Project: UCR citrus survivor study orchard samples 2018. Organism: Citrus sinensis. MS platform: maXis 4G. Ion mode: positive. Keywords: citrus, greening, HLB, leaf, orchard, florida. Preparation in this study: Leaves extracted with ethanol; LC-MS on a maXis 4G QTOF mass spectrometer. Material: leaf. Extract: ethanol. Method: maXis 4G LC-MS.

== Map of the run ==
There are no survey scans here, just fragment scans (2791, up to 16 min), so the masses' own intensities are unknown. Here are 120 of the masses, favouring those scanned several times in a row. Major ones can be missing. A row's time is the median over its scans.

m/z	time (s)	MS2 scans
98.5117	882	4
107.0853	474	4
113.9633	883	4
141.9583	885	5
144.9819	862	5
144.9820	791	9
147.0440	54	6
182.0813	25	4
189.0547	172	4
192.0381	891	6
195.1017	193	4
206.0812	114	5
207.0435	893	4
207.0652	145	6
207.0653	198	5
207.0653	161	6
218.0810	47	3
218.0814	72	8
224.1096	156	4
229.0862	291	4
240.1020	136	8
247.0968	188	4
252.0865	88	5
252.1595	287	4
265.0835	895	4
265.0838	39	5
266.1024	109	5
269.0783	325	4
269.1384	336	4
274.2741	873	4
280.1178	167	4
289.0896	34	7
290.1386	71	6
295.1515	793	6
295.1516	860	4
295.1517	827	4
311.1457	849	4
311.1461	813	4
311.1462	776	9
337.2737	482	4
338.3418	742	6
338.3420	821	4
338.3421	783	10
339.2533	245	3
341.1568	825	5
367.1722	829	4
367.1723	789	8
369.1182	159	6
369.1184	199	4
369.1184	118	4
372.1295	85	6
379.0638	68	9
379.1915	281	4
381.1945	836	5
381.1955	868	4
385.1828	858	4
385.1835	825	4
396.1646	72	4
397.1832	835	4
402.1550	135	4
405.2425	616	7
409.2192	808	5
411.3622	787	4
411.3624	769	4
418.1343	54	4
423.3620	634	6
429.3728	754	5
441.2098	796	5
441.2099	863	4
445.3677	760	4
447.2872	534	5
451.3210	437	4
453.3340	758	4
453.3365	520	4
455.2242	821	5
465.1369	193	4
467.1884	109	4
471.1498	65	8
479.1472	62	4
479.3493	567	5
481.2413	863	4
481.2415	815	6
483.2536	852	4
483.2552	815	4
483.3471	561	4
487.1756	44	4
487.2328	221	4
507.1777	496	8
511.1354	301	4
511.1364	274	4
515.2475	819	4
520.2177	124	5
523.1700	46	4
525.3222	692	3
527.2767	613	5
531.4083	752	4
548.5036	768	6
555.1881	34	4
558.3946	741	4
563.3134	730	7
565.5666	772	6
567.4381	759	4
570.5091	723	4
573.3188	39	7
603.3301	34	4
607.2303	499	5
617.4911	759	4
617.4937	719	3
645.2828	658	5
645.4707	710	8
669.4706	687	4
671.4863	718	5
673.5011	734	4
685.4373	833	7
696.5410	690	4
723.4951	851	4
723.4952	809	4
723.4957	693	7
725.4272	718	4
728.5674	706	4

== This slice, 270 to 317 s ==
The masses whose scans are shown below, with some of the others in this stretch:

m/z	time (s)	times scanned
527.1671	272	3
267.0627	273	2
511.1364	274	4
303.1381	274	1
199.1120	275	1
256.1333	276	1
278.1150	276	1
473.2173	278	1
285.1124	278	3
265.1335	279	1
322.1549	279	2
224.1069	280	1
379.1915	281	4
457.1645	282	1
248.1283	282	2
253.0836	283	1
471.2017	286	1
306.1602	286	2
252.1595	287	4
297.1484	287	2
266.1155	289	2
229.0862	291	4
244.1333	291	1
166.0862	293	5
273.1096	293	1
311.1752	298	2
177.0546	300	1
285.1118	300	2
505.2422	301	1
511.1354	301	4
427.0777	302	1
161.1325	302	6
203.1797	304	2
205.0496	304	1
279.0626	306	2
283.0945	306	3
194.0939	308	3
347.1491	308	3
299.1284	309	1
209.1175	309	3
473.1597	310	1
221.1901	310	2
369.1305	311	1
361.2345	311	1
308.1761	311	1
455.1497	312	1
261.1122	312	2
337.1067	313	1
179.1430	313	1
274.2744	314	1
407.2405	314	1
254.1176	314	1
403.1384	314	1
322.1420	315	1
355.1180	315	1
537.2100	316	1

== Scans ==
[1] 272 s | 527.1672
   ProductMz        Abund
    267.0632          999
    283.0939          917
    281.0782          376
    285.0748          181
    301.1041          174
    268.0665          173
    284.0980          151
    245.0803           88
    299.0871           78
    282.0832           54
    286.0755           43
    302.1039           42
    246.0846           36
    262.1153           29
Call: C29H28NaO8+; most likely C29H28O8 as [M+Na]+. No structure assigned. Confidence 0.76.
Fragment ions: m/z 301.1041 C15H18NaO5+ | m/z 299.0871 C15H16NaO5+ | m/z 285.0748 C16H13O5+ | m/z 283.0939 C15H16NaO4+ | m/z 281.0782 C15H14NaO4+ | m/z 267.0632 C14H12NaO4+ | m/z 245.0803 C14H13O4+

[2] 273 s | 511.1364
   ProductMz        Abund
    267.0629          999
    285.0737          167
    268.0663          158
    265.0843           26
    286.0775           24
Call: Best ion formula, uncertain: C28H24NaO8+. Confidence 0.67.
Fragment ions: m/z 285.0737 C14H14NaO5+ | m/z 267.0629 C14H12NaO4+

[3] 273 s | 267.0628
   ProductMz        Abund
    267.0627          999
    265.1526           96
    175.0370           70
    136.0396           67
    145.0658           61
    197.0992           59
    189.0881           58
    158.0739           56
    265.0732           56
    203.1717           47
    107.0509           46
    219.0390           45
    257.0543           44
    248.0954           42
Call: Composition C14H12NaO4+; not identified further. Another ion of the same compound would help confirm this.

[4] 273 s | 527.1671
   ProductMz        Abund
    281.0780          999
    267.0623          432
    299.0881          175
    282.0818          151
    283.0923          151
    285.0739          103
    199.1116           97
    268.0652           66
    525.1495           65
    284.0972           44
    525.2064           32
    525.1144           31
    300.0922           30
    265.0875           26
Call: C29H28NaO8+; most likely C29H28O8 as [M+Na]+. No structure assigned. This scan alone may not settle the call. Confidence 0.71.
Fragment ions: m/z 299.0881 C15H16NaO5+ | m/z 285.0739 C14H14NaO5+ | m/z 283.0923 C15H16NaO4+ | m/z 281.0780 C15H14NaO4+ | m/z 267.0623 C14H12NaO4+ | m/z 199.1116 C14H15O+

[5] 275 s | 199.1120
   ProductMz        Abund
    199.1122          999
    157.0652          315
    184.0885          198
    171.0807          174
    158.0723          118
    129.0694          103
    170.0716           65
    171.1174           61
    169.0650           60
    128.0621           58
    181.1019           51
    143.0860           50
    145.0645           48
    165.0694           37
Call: Composition C14H15O+; not identified further. Confidence 1.00.
Fragment ions: m/z 199.1122 precursor | m/z 184.0885 C13H12O+• | m/z 171.1174 C13H15+ | m/z 171.0807 C12H11O+ | m/z 170.0716 C12H10O+• | m/z 169.0650 C12H9O+ | m/z 165.0694 C13H9+ | m/z 158.0723 C11H10O+• | m/z 157.0652 C11H9O+ | m/z 145.0645 C10H9O+ | m/z 143.0860 C11H11+ | m/z 129.0694 C10H9+ | m/z 128.0621 C10H8+•

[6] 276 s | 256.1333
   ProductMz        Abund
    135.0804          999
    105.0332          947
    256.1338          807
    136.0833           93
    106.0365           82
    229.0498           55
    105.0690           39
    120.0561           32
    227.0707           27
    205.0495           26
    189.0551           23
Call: Composition C16H18NO2+; not identified further. Confidence 1.00. Likely class: Benzene and substituted derivatives.
Fragment ions: m/z 256.1338 precursor | m/z 135.0804 C9H11O+ | m/z 105.0332 C7H5O+

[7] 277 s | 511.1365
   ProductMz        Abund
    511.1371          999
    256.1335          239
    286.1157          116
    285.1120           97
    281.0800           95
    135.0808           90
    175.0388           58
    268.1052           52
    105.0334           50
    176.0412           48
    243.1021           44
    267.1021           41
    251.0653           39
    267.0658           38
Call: Fragments with one fitting formula: 135.0808 C9H11O+.

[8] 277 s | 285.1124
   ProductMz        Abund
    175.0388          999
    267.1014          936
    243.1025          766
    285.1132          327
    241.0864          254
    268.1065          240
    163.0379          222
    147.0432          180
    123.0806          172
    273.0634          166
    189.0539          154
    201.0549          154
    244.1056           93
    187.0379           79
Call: C17H17O4+; most likely C17H16O4 as [M+H]+. No structure assigned. Confidence 0.86.
Fragment ions: m/z 285.1132 precursor | m/z 267.1014 C17H15O3+ | m/z 241.0864 C15H13O3+ | m/z 201.0549 C12H9O3+ | m/z 189.0539 C11H9O3+ | m/z 187.0379 C11H7O3+ | m/z 175.0388 C10H7O3+ | m/z 163.0379 C9H7O3+ | m/z 147.0432 C9H7O2+ | m/z 123.0806 C8H11O+

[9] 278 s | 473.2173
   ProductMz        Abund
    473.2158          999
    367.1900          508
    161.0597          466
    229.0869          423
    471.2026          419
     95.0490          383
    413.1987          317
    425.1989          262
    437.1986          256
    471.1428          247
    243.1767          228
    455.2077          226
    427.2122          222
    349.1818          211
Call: Composition C26H33O8+; not identified further. Confidence 0.93.
Possible structures for C26H32O8 [M+H]+ (probability): CC1(C)OC2CC(=O)OCC23C1CC(O)C1(C)C3CCC2(C)C(c3ccoc3)OC(=O)C3OC321: 0.19 | 22-epoxyberkeleydione, COC(=O)C12C(=O)C(C)(O)C(=O)C(C)(CC3C(C)=C4CC(=O)OC(C)(C)C4=CCC31C)C21CO1: 0.05 | Isoobacunoic acid, CC1(C)OC(CC(=O)O)C2(C)C1CC(=O)C1(C)C2CCC2(C)C(c3ccoc3)OC(=O)C3OC321: 0.05 | something else: 0.71
Fragment ions: m/z 473.2158 precursor | m/z 427.2122 C25H31O6+ | m/z 367.1900 C23H27O4+ | m/z 161.0597 C10H9O2+ | m/z 95.0490 C6H7O+

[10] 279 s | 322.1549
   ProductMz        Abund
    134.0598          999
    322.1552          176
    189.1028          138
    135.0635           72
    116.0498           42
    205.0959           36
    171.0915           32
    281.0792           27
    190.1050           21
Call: C19H20N3O2+; most likely C19H19N3O2 as [M+H]+. No structure assigned. Confidence 0.96.
Possible structures for C19H19N3O2 [M+H]+ (probability): CNc1ccccc1C(=O)N1CCOC(c2cccc(C#N)c2)C1 (in silico): 0.13 | something else: 0.87
Fragment ions: m/z 322.1552 precursor | m/z 189.1028 C11H13N2O+ | m/z 134.0598 C8H8NO+ | m/z 116.0498 C8H6N+

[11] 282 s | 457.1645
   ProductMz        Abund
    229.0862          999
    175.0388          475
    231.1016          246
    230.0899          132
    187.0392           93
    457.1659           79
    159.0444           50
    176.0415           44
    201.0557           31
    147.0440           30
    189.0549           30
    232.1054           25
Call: Composition C28H25O6+; not identified further. Another ion of the same compound would help confirm this. Confidence 0.92.
Fragment ions: m/z 457.1659 precursor | m/z 231.1016 C14H15O3+ | m/z 229.0862 C14H13O3+ | m/z 187.0392 C11H7O3+ | m/z 175.0388 C10H7O3+ | m/z 159.0444 C10H7O2+

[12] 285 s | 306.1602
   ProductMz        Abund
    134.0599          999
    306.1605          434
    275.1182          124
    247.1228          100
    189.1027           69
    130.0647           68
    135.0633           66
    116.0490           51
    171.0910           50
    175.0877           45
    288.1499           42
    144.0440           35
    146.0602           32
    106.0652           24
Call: C19H20N3O+; most likely C19H19N3O as [M+H]+. No structure assigned. Confidence 1.00.
Fragment ions: m/z 306.1605 precursor | m/z 288.1499 C19H18N3+ | m/z 275.1182 C18H15N2O+ | m/z 247.1228 C17H15N2+ | m/z 189.1027 C11H13N2O+ | m/z 171.0910 C11H11N2+ | m/z 134.0599 C8H8NO+ | m/z 130.0647 C9H8N+ | m/z 116.0490 C8H6N+

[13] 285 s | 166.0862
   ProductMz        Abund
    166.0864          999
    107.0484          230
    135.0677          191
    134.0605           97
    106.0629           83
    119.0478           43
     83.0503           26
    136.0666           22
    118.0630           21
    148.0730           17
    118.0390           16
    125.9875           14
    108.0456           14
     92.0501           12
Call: Composition C9H12NO2+; not identified further. Confidence 1.00.
Fragment ions: m/z 166.0864 precursor | m/z 135.0677 C8H9NO+• | m/z 134.0605 C8H8NO+ | m/z 107.0484 C7H7O+ | m/z 92.0501 C6H6N+

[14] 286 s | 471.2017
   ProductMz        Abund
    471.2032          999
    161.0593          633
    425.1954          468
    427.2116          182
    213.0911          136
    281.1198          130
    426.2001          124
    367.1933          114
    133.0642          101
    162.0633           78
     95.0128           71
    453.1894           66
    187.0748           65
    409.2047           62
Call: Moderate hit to Limonin, CC1(C)OC2CC(=O)OCC23C1CC(=O)C1(C)C3CCC2(C)C(c3ccoc3)OC(=O)C3OC321; C26H30O8 as [M+H]+. The formula is firmer than the structure. Compound class: Prenol lipids.
Fragment ions: m/z 471.2032 precursor | m/z 453.1894 C26H29O7+ | m/z 427.2116 C25H31O6+ | m/z 425.1954 C25H29O6+ | m/z 213.0911 C14H13O2+ | m/z 187.0748 C12H11O2+ | m/z 161.0593 C10H9O2+ | m/z 133.0642 C9H9O+ | m/z 95.0128 C5H3O2+

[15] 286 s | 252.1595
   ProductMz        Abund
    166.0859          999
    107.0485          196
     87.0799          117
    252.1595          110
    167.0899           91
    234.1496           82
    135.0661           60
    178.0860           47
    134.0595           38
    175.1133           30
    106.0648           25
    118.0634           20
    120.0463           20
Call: C14H22NO3+; most likely C14H21NO3 as [M+H]+. No structure assigned. Confidence 0.94.
Fragment ions: m/z 252.1595 precursor | m/z 178.0860 C10H12NO2+ | m/z 166.0859 C9H12NO2+ | m/z 107.0485 C7H7O+ | m/z 87.0799 C5H11O+

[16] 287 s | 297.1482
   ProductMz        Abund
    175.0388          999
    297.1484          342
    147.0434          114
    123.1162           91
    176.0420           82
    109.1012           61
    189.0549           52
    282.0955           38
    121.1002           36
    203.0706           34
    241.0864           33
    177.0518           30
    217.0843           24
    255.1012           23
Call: Composition C19H21O3+; not identified further. Confidence 1.00.
Fragment ions: m/z 297.1484 precursor | m/z 189.0549 C11H9O3+ | m/z 175.0388 C10H7O3+ | m/z 147.0434 C9H7O2+ | m/z 123.1162 C9H15+ | m/z 109.1012 C8H13+

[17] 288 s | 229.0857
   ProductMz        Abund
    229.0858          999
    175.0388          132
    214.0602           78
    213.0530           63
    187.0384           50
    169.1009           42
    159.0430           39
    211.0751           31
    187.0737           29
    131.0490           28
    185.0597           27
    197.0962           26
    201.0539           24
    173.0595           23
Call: C14H13O3+; most likely C14H12O3 as [M+H]+. No structure assigned. Confidence 0.94.
Possible structures for C14H12O3 [M+H]+ (probability): Seselin, CC1(C)C=Cc2c(ccc3ccc(=O)oc23)O1: 0.19 | Xanthyletin, CC1(C)C=Cc2cc3ccc(=O)oc3cc2O1: 0.11 | something else: 0.70
Fragment ions: m/z 229.0858 precursor | m/z 211.0751 C14H11O2+ | m/z 201.0539 C12H9O3+ | m/z 187.0384 C11H7O3+ | m/z 185.0597 C12H9O2+ | m/z 175.0388 C10H7O3+ | m/z 173.0595 C11H9O2+ | m/z 159.0430 C10H7O2+ | m/z 131.0490 C9H7O+

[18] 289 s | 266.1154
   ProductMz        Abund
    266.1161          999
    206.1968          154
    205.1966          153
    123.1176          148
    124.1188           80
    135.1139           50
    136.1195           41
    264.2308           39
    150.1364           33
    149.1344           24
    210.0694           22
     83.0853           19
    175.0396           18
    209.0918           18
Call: Composition C15H17NNaO2+; not identified further. Another ion of the same compound would help confirm this.

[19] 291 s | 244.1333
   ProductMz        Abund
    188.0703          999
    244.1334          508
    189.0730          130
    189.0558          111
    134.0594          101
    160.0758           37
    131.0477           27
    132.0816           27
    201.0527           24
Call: C15H18NO2+; most likely C15H17NO2 as [M+H]+. No structure assigned. Confidence 0.97. Likely class: Quinolines and derivatives.
Possible structures for C15H17NO2 [M+H]+ (probability): Cn1c(=O)c2c(c3ccccc31)OC(C)(C)CC2: 0.20 | something else: 0.80
Fragment ions: m/z 244.1334 precursor | m/z 188.0703 C11H10NO2+ | m/z 134.0594 C8H8NO+

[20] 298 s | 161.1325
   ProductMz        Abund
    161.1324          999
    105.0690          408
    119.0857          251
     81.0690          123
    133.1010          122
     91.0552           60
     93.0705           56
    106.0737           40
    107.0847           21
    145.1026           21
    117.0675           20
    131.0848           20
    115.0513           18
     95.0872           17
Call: Composition C12H17+; not identified further. Confidence 0.99.
Fragment ions: m/z 161.1324 precursor | m/z 133.1010 C10H13+ | m/z 131.0848 C10H11+ | m/z 119.0857 C9H11+ | m/z 107.0847 C8H11+ | m/z 105.0690 C8H9+ | m/z 93.0705 C7H9+ | m/z 81.0690 C6H9+

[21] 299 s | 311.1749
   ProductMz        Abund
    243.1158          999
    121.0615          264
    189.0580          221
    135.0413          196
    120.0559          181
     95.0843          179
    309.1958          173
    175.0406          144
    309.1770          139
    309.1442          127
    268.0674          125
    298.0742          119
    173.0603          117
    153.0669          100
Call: Best ion formula, uncertain: C19H23N2O2+.

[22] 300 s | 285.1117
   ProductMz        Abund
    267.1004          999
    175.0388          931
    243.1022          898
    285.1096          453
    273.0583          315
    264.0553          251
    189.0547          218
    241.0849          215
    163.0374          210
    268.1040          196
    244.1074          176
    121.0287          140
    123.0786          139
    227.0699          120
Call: Composition C17H17O4+; not identified further. Confidence 0.99.
Fragment ions: m/z 285.1096 precursor | m/z 267.1004 C17H15O3+ | m/z 243.1022 C15H15O3+ | m/z 241.0849 C15H13O3+ | m/z 227.0699 C14H11O3+ | m/z 189.0547 C11H9O3+ | m/z 175.0388 C10H7O3+ | m/z 121.0287 C7H5O2+

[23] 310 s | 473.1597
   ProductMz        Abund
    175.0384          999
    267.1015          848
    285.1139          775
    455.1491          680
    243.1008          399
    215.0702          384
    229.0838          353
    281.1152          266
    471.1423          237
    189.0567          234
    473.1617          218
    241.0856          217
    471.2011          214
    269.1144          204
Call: Composition C28H25O7+; not identified further.

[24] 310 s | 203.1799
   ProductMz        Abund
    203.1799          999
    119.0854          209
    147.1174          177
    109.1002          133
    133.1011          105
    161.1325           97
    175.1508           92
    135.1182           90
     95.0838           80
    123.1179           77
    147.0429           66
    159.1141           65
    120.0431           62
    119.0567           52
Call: Composition C15H23+; not identified further.

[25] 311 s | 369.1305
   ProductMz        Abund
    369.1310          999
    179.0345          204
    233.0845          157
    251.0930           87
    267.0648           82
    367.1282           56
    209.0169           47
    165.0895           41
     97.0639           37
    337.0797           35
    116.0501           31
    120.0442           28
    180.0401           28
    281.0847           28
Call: Best ion formula, uncertain: C19H22NaO6+. This scan alone may not settle the call.

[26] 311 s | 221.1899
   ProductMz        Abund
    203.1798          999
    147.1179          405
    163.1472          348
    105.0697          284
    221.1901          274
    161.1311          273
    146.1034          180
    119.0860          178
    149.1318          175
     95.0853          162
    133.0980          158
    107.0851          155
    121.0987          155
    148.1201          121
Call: Composition C15H25O+; not identified further. Confidence 1.00.
Fragment ions: m/z 221.1901 precursor | m/z 203.1798 C15H23+ | m/z 163.1472 C12H19+ | m/z 149.1318 C11H17+ | m/z 119.0860 C9H11+ | m/z 107.0851 C8H11+ | m/z 105.0697 C8H9+ | m/z 95.0853 C7H11+

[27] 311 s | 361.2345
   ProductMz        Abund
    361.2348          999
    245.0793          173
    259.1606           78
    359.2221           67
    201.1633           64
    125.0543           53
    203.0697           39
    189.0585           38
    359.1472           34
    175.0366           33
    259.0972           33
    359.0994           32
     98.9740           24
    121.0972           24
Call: Best ion formula, uncertain: C20H34NaO4+.

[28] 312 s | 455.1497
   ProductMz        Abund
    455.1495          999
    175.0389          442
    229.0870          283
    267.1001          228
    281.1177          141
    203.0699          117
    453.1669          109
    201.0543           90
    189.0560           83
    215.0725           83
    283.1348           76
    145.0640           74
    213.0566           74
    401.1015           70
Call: Best ion formula, uncertain: C28H23O6+. Another ion of the same compound would help confirm this. Confidence 0.84.
Fragment ions: m/z 455.1495 precursor | m/z 401.1015 C24H17O6+ | m/z 281.1177 C18H17O3+ | m/z 267.1001 C17H15O3+ | m/z 203.0699 C12H11O3+ | m/z 201.0543 C12H9O3+ | m/z 175.0389 C10H7O3+ | m/z 145.0640 C10H9O+

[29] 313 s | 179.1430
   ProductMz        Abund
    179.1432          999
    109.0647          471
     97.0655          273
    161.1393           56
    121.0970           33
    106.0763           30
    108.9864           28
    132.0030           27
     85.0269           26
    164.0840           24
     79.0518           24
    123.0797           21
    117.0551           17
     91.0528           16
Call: Composition C12H19O+; not identified further. Another ion of the same compound would help confirm this. Confidence 0.97.
Fragment ions: m/z 179.1432 precursor | m/z 123.0797 C8H11O+ | m/z 109.0647 C7H9O+ | m/z 97.0655 C6H9O+

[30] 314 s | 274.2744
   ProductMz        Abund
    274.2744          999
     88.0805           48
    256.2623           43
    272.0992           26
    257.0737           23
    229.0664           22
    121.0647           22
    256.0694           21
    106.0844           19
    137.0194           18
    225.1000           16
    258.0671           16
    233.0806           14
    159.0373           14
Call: Best ion formula, uncertain: C16H36NO2+.

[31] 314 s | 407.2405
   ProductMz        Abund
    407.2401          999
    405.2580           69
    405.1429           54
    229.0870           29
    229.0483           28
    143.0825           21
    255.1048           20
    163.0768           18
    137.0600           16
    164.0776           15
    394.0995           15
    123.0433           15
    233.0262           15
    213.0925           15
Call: Fragments with one fitting formula: 137.0600 C8H9O2+.

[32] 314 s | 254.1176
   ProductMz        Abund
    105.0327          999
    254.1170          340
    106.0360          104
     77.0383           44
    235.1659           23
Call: Composition C16H16NO2+; not identified further. This scan alone may not settle the call. Confidence 0.97.
Fragment ions: m/z 254.1170 precursor | m/z 105.0327 C7H5O+ | m/z 77.0383 C6H5+

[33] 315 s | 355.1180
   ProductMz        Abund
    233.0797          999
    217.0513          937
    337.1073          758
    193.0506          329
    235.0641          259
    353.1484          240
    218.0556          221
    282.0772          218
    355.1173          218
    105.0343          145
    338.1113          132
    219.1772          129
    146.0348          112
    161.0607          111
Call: Composition C20H19O6+; not identified further. This scan alone may not settle the call.

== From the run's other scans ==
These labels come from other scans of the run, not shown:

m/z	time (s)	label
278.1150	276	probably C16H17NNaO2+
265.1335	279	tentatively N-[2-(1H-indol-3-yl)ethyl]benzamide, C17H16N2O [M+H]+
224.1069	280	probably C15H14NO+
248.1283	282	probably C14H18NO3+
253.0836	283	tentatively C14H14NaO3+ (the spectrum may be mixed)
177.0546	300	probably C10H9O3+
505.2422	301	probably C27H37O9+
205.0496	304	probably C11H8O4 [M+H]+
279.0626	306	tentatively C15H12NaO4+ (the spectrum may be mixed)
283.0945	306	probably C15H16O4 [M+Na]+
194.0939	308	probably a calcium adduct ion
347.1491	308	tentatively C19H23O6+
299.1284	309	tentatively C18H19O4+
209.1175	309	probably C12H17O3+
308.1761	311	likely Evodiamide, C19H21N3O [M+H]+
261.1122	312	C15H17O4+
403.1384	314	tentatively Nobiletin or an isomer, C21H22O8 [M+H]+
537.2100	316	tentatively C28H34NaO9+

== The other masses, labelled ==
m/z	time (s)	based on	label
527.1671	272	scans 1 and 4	probably C29H28O8 [M+Na]+
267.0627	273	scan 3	probably C14H12NaO4+
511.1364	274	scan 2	tentatively C28H24NaO8+
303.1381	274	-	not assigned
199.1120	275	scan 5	C14H15O+
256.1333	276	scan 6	C16H18NO2+
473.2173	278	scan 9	C26H33O8+
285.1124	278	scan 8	probably C17H16O4 [M+H]+
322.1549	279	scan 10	probably C19H19N3O2 [M+H]+
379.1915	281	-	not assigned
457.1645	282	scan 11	probably C28H25O6+
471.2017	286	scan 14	tentatively Limonin or an isomer, C26H30O8 [M+H]+
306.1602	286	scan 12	probably C19H19N3O [M+H]+
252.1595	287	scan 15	probably C14H21NO3 [M+H]+
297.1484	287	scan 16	C19H21O3+
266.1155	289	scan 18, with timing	probably [M+Na]+ of the molecule that gives 244.1333 (C15H17NO2)
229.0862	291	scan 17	probably C14H12O3 [M+H]+
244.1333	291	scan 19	probably C15H17NO2 [M+H]+
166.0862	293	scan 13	C9H12NO2+
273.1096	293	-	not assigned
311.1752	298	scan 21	tentatively C19H23N2O2+
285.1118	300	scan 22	C17H17O4+
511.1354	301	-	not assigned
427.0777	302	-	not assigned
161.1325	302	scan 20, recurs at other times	C12H17+ (perhaps background, or a peak's tail)
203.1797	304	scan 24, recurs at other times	probably C15H23+ (perhaps background, or a peak's tail)
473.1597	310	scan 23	probably C28H25O7+
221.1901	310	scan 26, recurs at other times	C15H25O+ (perhaps background, or a peak's tail)
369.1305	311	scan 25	tentatively C19H22NaO6+
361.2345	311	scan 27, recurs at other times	tentatively C20H34NaO4+ (perhaps background, or a peak's tail)
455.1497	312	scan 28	tentatively C28H23O6+
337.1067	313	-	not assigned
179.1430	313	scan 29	probably C12H19O+
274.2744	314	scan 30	tentatively C16H36NO2+
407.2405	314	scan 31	not assigned
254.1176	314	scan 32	probably C16H16NO2+
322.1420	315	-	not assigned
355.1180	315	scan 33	probably C20H19O6+

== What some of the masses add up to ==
- At 291 s, 2 masses probably come from one molecule, C15H17NO2: 244.1333 [M+H]+ and 266.1155 [M+Na]+.